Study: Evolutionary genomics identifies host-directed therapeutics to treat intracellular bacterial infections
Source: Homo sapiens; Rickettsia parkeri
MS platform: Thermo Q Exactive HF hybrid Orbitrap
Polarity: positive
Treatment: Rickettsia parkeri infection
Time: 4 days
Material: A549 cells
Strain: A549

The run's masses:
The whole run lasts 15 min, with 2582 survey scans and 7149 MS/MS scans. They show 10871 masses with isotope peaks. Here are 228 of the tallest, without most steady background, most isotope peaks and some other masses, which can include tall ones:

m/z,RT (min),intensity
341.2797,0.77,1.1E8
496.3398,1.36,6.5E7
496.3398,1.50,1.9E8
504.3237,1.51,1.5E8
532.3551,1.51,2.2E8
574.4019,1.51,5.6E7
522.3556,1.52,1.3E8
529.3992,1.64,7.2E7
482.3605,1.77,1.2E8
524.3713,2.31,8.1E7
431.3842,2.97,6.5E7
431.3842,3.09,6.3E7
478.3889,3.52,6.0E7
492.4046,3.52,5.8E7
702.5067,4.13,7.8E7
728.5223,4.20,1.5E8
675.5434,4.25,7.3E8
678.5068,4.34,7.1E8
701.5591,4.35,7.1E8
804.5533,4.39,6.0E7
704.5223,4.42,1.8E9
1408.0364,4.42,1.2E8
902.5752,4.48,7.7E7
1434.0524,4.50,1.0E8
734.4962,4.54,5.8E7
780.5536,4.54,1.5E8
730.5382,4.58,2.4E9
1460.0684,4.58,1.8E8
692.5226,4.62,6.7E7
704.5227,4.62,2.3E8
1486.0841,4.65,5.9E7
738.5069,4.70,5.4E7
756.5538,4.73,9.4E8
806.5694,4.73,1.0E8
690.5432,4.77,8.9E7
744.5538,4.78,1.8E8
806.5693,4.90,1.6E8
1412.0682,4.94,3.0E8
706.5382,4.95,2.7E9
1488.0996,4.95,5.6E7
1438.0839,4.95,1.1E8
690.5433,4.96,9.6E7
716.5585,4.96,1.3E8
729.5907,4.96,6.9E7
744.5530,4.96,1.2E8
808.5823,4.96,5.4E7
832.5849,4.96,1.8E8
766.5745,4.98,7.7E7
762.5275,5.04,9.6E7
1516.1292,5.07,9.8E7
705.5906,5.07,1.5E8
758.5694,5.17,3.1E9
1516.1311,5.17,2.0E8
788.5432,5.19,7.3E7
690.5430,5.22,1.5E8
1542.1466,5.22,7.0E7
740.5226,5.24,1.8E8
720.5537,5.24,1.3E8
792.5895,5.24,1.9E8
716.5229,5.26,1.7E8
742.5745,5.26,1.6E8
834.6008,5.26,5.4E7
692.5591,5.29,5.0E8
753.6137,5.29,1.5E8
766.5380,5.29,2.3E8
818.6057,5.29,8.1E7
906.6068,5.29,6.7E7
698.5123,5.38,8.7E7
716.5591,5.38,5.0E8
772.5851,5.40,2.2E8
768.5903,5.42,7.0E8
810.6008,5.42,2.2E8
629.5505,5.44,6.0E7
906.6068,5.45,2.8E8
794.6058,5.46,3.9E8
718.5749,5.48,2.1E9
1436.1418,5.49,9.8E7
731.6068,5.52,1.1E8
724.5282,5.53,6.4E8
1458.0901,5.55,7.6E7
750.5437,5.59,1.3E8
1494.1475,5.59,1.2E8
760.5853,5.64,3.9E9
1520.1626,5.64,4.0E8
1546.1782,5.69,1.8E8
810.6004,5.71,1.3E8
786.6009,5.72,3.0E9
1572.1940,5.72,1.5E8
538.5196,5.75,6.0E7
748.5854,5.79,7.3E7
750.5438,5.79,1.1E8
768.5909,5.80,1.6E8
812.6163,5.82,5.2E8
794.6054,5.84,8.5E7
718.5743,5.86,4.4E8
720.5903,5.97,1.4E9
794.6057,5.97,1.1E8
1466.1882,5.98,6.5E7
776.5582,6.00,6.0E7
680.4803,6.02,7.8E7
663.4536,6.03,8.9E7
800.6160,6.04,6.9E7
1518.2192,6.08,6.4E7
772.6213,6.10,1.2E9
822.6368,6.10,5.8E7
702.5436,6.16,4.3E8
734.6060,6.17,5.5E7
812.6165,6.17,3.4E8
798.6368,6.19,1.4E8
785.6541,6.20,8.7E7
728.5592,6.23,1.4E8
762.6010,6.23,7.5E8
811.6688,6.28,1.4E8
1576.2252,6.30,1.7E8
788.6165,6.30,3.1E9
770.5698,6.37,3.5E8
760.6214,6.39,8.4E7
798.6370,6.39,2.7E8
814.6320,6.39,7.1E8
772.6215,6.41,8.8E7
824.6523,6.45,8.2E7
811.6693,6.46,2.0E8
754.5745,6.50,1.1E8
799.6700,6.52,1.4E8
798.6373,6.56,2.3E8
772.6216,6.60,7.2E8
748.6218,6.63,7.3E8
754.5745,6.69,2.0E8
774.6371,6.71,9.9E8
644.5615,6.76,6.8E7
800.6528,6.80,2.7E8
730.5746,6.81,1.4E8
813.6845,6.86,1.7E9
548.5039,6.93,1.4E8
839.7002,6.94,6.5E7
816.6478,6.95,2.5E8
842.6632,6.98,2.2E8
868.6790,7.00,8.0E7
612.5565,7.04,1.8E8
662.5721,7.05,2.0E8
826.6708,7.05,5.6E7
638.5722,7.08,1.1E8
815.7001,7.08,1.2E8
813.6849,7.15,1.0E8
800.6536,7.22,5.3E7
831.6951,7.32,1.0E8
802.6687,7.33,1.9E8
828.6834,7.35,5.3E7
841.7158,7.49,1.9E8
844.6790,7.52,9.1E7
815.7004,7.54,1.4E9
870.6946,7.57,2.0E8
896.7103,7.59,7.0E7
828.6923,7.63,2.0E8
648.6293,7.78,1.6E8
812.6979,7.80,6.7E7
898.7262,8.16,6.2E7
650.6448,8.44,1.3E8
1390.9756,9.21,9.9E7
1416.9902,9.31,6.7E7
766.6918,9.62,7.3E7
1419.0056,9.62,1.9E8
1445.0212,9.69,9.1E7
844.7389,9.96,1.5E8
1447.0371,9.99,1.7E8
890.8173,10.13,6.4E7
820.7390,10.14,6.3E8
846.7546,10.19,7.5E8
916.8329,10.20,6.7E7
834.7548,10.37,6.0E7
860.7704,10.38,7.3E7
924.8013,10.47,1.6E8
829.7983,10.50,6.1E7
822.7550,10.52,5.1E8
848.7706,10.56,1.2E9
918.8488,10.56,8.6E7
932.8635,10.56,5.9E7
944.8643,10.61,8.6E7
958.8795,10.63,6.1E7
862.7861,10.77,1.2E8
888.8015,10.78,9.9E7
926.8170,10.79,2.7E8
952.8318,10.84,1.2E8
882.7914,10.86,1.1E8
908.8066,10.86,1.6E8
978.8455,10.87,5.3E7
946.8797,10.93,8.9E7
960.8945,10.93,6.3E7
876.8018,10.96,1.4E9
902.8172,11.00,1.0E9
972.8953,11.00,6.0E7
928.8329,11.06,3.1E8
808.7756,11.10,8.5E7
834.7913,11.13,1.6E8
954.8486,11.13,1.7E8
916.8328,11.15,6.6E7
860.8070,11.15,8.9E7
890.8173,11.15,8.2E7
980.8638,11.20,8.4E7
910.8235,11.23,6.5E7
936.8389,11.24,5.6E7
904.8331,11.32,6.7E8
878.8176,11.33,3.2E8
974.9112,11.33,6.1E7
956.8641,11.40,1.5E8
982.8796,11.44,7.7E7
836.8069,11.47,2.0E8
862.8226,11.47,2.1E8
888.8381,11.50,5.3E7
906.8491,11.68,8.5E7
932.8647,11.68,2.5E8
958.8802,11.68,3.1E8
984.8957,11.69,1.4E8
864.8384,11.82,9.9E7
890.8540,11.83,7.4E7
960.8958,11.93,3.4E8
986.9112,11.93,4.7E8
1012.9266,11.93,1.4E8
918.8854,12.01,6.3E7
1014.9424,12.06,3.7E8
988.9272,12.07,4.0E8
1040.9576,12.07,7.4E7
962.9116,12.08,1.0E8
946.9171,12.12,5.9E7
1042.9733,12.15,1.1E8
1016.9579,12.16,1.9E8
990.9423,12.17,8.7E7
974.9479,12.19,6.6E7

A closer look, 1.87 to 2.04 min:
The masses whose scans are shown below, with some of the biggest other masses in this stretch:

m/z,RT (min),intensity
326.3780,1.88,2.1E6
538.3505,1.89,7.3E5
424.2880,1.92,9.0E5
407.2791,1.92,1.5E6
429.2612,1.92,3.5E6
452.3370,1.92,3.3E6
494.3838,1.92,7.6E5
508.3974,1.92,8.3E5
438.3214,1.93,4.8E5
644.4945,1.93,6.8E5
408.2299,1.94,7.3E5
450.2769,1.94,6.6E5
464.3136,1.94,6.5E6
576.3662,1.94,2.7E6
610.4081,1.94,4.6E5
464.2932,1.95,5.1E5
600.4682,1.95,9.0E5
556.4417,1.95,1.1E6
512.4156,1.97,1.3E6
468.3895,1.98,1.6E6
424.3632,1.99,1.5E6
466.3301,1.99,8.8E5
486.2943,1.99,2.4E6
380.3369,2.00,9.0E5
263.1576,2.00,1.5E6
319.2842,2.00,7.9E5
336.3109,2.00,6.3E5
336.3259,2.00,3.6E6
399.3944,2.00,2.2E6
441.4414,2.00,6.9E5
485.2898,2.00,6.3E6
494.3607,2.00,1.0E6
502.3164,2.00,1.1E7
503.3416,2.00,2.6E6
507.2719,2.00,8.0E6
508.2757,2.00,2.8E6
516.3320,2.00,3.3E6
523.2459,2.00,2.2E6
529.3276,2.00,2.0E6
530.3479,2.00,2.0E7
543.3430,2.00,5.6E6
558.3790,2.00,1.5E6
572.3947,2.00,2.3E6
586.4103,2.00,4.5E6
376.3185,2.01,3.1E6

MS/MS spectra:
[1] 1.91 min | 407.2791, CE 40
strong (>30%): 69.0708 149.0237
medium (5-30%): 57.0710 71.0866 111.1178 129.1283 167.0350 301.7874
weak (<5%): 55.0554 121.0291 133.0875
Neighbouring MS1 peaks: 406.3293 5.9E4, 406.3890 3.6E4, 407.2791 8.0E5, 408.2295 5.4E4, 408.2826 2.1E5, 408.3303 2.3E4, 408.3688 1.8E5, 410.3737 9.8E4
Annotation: Likely formula C24H38O5 ([M+H]+, ion C24H39O5+). Estimated probability 0.97. Likely class: Benzene and substituted derivatives.
Peak assignments: 55.0554: C4H7+; 57.0710: C4H9+; 69.0708: C5H9+; 71.0866: C5H11+; 111.1178: C8H15+; 129.1283: C8H17O+; 149.0237: C8H5O3+; 167.0350: C8H7O4+

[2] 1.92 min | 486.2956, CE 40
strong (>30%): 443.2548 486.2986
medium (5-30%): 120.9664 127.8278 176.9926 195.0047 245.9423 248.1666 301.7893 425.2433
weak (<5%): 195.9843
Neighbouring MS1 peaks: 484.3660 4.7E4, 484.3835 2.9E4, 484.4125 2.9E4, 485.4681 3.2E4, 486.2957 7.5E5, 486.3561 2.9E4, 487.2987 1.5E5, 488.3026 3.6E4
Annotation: Probably LPE O-18:2, C23H46NO6P, as [M+Na]+. Estimated probability 0.87.
Peak assignments: 176.9926: C3H7NaO5P+; 195.0047: C3H9NaO6P+; 248.1666: C15H22NO2+; 443.2548: C21H41NaO6P+; 486.2986: precursor

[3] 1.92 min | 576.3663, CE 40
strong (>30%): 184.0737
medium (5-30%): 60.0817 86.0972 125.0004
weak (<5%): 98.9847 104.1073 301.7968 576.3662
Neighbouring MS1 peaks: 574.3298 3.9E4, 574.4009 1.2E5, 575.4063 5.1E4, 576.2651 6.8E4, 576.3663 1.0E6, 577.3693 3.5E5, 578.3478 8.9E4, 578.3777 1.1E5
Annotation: A weak lead: PC 21:1;O, C29H56NO9P, [M+H-H2O]+. Estimated probability 0.70.
Peak assignments: 60.0817: C3H10N+; 86.0972: C5H12N+; 125.0004: C2H6O4P+; 184.0737: C5H15NO4P+; 576.3662: precursor

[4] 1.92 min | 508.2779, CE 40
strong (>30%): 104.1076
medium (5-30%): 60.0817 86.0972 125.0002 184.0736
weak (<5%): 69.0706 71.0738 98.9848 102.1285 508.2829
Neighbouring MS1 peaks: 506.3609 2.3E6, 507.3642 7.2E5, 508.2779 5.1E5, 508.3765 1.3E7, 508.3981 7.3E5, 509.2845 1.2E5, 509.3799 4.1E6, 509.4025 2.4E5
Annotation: Appears at about the same time as scan 2, and together they fit one molecule, C23H46NO6P, as [M+Na]+ there and [M+2Na-H]+ here. Without that clue: Small ions: 104.1076 C5H14NO+, 86.0972 C5H12N+, 60.0817 C3H10N+. Possible markers: 104.1076 (choline). Ranked ion formulas (unconfirmed): C27H39N3NaO5+, score 0.41. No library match. The spectrum may be mixed.

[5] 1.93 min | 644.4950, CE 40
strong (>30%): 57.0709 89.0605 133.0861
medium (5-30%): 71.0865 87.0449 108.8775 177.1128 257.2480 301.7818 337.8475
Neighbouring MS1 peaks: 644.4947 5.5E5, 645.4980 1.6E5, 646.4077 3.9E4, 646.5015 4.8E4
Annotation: [M+NH4]+ of C32H66O11; a weak lead is CCCCCCCCCCCCOCCOCCOCCOCCOCCOCCOCCOCCOCCOCCO or something close to it. Estimated probability 0.51.
Peak assignments: 57.0709: C4H9+; 71.0865: C5H11+; 87.0449: C4H7O2+; 89.0605: C4H9O2+; 133.0861: C6H13O3+; 177.1128: C8H17O4+

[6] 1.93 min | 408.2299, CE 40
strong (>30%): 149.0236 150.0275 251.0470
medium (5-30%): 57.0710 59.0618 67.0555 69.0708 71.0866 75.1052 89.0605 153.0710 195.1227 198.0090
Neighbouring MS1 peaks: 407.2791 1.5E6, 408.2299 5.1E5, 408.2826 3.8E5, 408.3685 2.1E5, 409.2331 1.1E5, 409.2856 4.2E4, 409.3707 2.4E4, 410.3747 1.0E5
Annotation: Small ions: 89.0605 C4H9O2+, 69.0708 C5H9+. No confident formula. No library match. The spectrum may be mixed.

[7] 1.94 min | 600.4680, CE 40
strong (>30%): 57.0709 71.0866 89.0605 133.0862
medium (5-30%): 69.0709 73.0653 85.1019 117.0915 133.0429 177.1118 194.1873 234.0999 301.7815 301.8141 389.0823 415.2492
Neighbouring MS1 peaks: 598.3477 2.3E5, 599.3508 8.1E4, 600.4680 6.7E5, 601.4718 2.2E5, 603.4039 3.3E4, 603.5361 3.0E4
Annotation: [M+NH4]+ of C30H62O10; probably Polidocanol, CCCCCCCCCCCCOCCOCCOCCOCCOCCOCCOCCOCCOCCO or a near isomer. Estimated probability 0.80.
Peak assignments: 57.0709: C4H9+; 69.0709: C5H9+; 71.0866: C5H11+; 73.0653: C4H9O+; 85.1019: C6H13+; 89.0605: C4H9O2+; 117.0915: C6H13O2+; 133.0862: C6H13O3+

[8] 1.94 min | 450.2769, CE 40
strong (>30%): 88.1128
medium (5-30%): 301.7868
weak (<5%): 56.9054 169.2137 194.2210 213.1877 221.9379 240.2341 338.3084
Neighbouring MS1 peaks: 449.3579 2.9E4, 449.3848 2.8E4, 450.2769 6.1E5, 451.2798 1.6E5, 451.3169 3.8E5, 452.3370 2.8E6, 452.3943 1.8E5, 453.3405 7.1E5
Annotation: Small ions: 88.1128 C5H14N+. Ranked ion formulas (unconfirmed): C25H41NO4P+, score 0.37. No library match.

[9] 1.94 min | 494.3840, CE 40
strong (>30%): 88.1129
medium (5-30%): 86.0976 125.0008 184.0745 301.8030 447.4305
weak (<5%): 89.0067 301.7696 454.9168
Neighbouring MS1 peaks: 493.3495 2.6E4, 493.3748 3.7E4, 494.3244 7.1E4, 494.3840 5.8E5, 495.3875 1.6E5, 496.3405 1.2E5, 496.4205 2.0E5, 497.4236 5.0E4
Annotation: Ranked ion formulas (unconfirmed): C29H52NO5+, score 0.59. If C29H52NO5+: fragments: 88.1129 C5H14N+, 86.0976 C5H12N+. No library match.

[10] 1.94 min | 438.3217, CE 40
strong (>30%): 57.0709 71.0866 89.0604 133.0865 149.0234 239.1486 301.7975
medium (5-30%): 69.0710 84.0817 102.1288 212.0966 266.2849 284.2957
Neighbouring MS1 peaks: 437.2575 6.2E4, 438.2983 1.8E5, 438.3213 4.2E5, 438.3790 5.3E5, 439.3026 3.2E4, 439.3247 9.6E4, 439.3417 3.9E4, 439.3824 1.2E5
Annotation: The ion is C25H44NO5+. Estimated probability 0.94.
Peak assignments: 57.0709: C4H9+; 69.0710: C5H9+; 71.0866: C5H11+; 149.0234: C8H5O3+; 266.2849: C18H36N+; 284.2957: C18H38NO+

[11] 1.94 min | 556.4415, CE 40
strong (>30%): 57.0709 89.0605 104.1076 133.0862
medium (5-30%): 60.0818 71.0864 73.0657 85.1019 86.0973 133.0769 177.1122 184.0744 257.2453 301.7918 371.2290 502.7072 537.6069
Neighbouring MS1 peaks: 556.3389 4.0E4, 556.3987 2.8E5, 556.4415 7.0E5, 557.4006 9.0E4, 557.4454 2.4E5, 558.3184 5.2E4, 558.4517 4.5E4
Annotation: The ion is C28H62NO9+. Estimated probability 0.96.
Peak assignments: 57.0709: C4H9+; 71.0864: C5H11+; 73.0657: C4H9O+; 85.1019: C6H13+; 89.0605: C4H9O2+; 133.0862: C6H13O3+; 371.2290: C16H35O9+

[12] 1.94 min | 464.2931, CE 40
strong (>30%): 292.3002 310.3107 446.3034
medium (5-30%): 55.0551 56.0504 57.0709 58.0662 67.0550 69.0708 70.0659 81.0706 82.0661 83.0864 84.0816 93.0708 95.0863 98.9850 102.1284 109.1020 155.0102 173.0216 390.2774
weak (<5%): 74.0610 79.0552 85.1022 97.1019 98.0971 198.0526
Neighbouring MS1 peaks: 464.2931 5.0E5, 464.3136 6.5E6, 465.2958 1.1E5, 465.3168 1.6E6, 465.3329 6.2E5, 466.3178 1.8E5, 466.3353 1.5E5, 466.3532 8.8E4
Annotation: Small ions: 109.1020 C8H13+, 102.1284 C6H16N+, 95.0863 C7H11+, 93.0708 C7H9+, 84.0816 C5H10N+, 83.0864 C6H11+, 82.0661 C5H8N+, 81.0706 C6H9+, 70.0659 C4H8N+, 69.0708 C5H9+, 67.0550 C5H7+. Possible markers: 84.0816 (lysine or pipecolate immonium). No confident formula. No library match. The spectrum may be mixed.

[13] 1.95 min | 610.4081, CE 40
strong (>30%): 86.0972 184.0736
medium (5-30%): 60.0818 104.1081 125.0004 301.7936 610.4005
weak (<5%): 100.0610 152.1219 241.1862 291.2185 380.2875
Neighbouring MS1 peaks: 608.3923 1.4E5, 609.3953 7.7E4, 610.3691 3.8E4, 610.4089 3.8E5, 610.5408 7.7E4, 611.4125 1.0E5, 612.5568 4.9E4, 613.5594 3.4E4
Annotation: Probably LPC 22:1;O2 or its isomer PC O-22:1;O2, C30H60NO9P, as [M+H]+. Estimated probability 0.81.
Peak assignments: 60.0818: C3H10N+; 86.0972: C5H12N+; 104.1081: C5H14NO+; 125.0004: C2H6O4P+; 184.0736: C5H15NO4P+; 291.2185: C15H31O5+

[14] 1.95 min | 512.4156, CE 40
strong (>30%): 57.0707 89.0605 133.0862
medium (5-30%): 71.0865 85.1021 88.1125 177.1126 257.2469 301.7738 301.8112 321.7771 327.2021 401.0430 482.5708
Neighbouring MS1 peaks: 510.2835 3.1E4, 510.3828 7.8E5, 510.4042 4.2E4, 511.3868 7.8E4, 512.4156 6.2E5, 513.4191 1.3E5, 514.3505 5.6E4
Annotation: Likely formula C26H54O8 ([M+NH4]+, ion C26H58NO8+). Estimated probability 0.94.
Peak assignments: 57.0707: C4H9+; 71.0865: C5H11+; 85.1021: C6H13+; 89.0605: C4H9O2+; 133.0862: C6H13O3+; 177.1126: C8H17O4+
Chance of each structure for C26H54O8 [M+NH4]+: Dodecylheptaglycol, CCCCCCCCCCCCOCCOCCOCCOCCOCCOCCOCCO: 0.54; something else: 0.46

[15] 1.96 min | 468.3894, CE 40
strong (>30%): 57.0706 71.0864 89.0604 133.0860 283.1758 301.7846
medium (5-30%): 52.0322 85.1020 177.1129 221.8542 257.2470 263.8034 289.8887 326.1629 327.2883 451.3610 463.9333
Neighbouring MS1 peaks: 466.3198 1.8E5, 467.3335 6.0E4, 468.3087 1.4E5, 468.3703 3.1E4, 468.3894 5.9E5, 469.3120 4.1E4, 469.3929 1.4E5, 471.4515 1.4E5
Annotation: Likely formula C24H50O7 ([M+NH4]+, ion C24H54NO7+). A better scan would help confirm this. Estimated probability 0.72.
Peak assignments: 57.0706: C4H9+; 71.0864: C5H11+; 85.1020: C6H13+
Chance of each structure for C24H50O7 [M+NH4]+: Hexaethylene glycol monododecyl ether, CCCCCCCCCCCCOCCOCCOCCOCCOCCOCCO: 0.10; CCCCCCCCCCC(C)OCCOCCOCCOCCOCCOCCO (in silico): 0.07; CC(C)CC(C)CC(CC(C)C)OCCOCCOCCOCCOCCOCCO: 0.03; something else: 0.80

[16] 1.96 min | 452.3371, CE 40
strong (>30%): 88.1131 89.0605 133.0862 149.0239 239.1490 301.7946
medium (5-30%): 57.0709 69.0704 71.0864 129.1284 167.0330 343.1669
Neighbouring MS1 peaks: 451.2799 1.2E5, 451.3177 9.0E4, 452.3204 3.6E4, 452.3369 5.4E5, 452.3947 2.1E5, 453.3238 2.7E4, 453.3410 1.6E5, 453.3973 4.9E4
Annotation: The ion is C26H46NO5+. Estimated probability 0.99.
Peak assignments: 57.0709: C4H9+; 69.0704: C5H9+; 71.0864: C5H11+; 129.1284: C8H17O+; 149.0239: C8H5O3+

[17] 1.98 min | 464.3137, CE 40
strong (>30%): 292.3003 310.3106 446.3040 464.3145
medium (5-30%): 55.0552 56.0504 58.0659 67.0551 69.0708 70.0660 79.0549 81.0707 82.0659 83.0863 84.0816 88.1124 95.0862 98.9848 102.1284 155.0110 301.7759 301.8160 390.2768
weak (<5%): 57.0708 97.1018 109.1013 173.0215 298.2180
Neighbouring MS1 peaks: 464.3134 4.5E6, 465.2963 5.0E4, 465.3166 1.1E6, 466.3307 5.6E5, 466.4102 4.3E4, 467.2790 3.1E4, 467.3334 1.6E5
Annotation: Likely formula C23H46NO6P ([M+H]+, ion C23H47NO6P+).

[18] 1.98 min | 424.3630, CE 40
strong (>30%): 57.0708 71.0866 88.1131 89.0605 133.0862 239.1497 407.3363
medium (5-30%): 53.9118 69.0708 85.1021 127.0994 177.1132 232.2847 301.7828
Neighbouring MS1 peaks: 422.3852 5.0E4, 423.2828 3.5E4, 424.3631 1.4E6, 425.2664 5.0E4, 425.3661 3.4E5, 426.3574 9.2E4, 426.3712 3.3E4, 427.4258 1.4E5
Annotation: The ion is C22H50NO6+. Estimated probability 1.00.
Peak assignments: 57.0708: C4H9+; 69.0708: C5H9+; 71.0866: C5H11+; 85.1021: C6H13+; 239.1497: C10H23O6+

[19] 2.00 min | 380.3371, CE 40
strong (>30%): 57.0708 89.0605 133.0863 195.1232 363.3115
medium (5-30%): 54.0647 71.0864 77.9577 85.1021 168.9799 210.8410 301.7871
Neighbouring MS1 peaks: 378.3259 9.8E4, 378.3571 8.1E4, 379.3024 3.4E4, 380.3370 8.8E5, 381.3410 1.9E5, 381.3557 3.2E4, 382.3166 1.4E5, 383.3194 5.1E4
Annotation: [M+NH4]+ of C20H42O5; probably 3,6,9,12-Tetraoxatetracosan-1-ol, CCCCCCCCCCCCOCCOCCOCCOCCO or a near isomer. Estimated probability 0.77.
Peak assignments: 57.0708: C4H9+; 71.0864: C5H11+; 85.1021: C6H13+; 195.1232: C8H19O5+

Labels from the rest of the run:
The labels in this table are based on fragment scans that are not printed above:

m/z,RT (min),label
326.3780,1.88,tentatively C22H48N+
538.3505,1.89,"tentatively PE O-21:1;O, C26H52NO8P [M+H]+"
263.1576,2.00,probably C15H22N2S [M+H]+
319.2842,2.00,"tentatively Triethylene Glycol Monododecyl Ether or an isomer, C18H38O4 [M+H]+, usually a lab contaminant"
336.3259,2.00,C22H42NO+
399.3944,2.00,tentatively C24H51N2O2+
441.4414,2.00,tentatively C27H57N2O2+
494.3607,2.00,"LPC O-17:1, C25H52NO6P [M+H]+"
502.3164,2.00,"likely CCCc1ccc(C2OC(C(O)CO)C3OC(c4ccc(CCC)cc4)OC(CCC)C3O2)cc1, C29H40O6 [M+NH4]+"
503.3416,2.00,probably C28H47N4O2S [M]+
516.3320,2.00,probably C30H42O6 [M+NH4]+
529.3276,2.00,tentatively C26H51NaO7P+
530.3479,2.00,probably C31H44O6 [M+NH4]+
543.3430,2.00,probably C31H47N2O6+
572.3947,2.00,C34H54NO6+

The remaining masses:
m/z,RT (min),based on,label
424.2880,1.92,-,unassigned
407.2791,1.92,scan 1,probably C24H38O5 [M+H]+
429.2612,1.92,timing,probably [M+Na]+ of the molecule that gives 407.2791 (C24H38O5)
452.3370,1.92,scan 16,C26H46NO5+
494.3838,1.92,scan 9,unassigned
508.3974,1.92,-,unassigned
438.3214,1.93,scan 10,C25H44NO5+
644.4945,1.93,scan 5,"tentatively CCCCCCCCCCCCOCCOCCOCCOCCOCCOCCOCCOCCOCCOCCO or an isomer, C32H66O11 [M+NH4]+, usually a lab contaminant"
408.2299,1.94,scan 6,unassigned
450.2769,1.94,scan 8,unassigned
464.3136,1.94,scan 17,probably C23H46NO6P [M+H]+
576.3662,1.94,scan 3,"tentatively PC 21:1;O, C29H56NO9P [M+H-H2O]+"
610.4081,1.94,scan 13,"likely LPC 22:1;O2 or its isomer PC O-22:1;O2, C30H60NO9P [M+H]+"
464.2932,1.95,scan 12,unassigned
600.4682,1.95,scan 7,"likely Polidocanol or an isomer, C30H62O10 [M+NH4]+, usually a lab contaminant"
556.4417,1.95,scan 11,C28H62NO9+
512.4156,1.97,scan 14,probably C26H54O8 [M+NH4]+
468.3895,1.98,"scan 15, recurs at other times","probably C24H50O7 [M+NH4]+ (perhaps background, or a peak's tail)"
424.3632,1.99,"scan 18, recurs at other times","C22H50NO6+ (perhaps background, or a peak's tail)"
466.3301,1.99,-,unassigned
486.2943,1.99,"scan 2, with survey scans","probably an isotope peak of 485.2898, and not the ion that its scan alone suggests"
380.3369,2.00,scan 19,"likely 3,6,9,12-Tetraoxatetracosan-1-ol or an isomer, C20H42O5 [M+NH4]+, usually a lab contaminant"
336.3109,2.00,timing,"probably [M+NH4]+ of the molecule that gives 319.2842 (tentatively Triethylene Glycol Monododecyl Ether or an isomer), usually a lab contaminant"
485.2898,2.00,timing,probably [M+H]+ of the molecule that gives 502.3164 (C29H40O6)
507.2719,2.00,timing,probably [M+Na]+ of the molecule that gives 502.3164 (C29H40O6)
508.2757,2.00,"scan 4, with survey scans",probably an isotope peak of 507.2719
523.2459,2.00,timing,probably [M+K]+ of the molecule that gives 502.3164 (C29H40O6)
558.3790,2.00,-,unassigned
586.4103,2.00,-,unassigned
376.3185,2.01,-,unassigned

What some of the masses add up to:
- At 1.92 min, 2 masses probably come from one molecule, C24H38O5: 407.2791 [M+H]+ and 429.2612 [M+Na]+.
- At 2.00 min, 4 masses probably come from one molecule, likely CCCc1ccc(C2OC(C(O)CO)C3OC(c4ccc(CCC)cc4)OC(CCC)C3O2)cc1 (C29H40O6): 502.3164 [M+NH4]+, 485.2898 [M+H]+, 507.2719 [M+Na]+ and 523.2459 [M+K]+.
- At 2.00 min, 2 masses probably come from one molecule, tentatively Triethylene Glycol Monododecyl Ether or an isomer (C18H38O4), usually a lab contaminant: 319.2842 [M+H]+ and 336.3109 [M+NH4]+.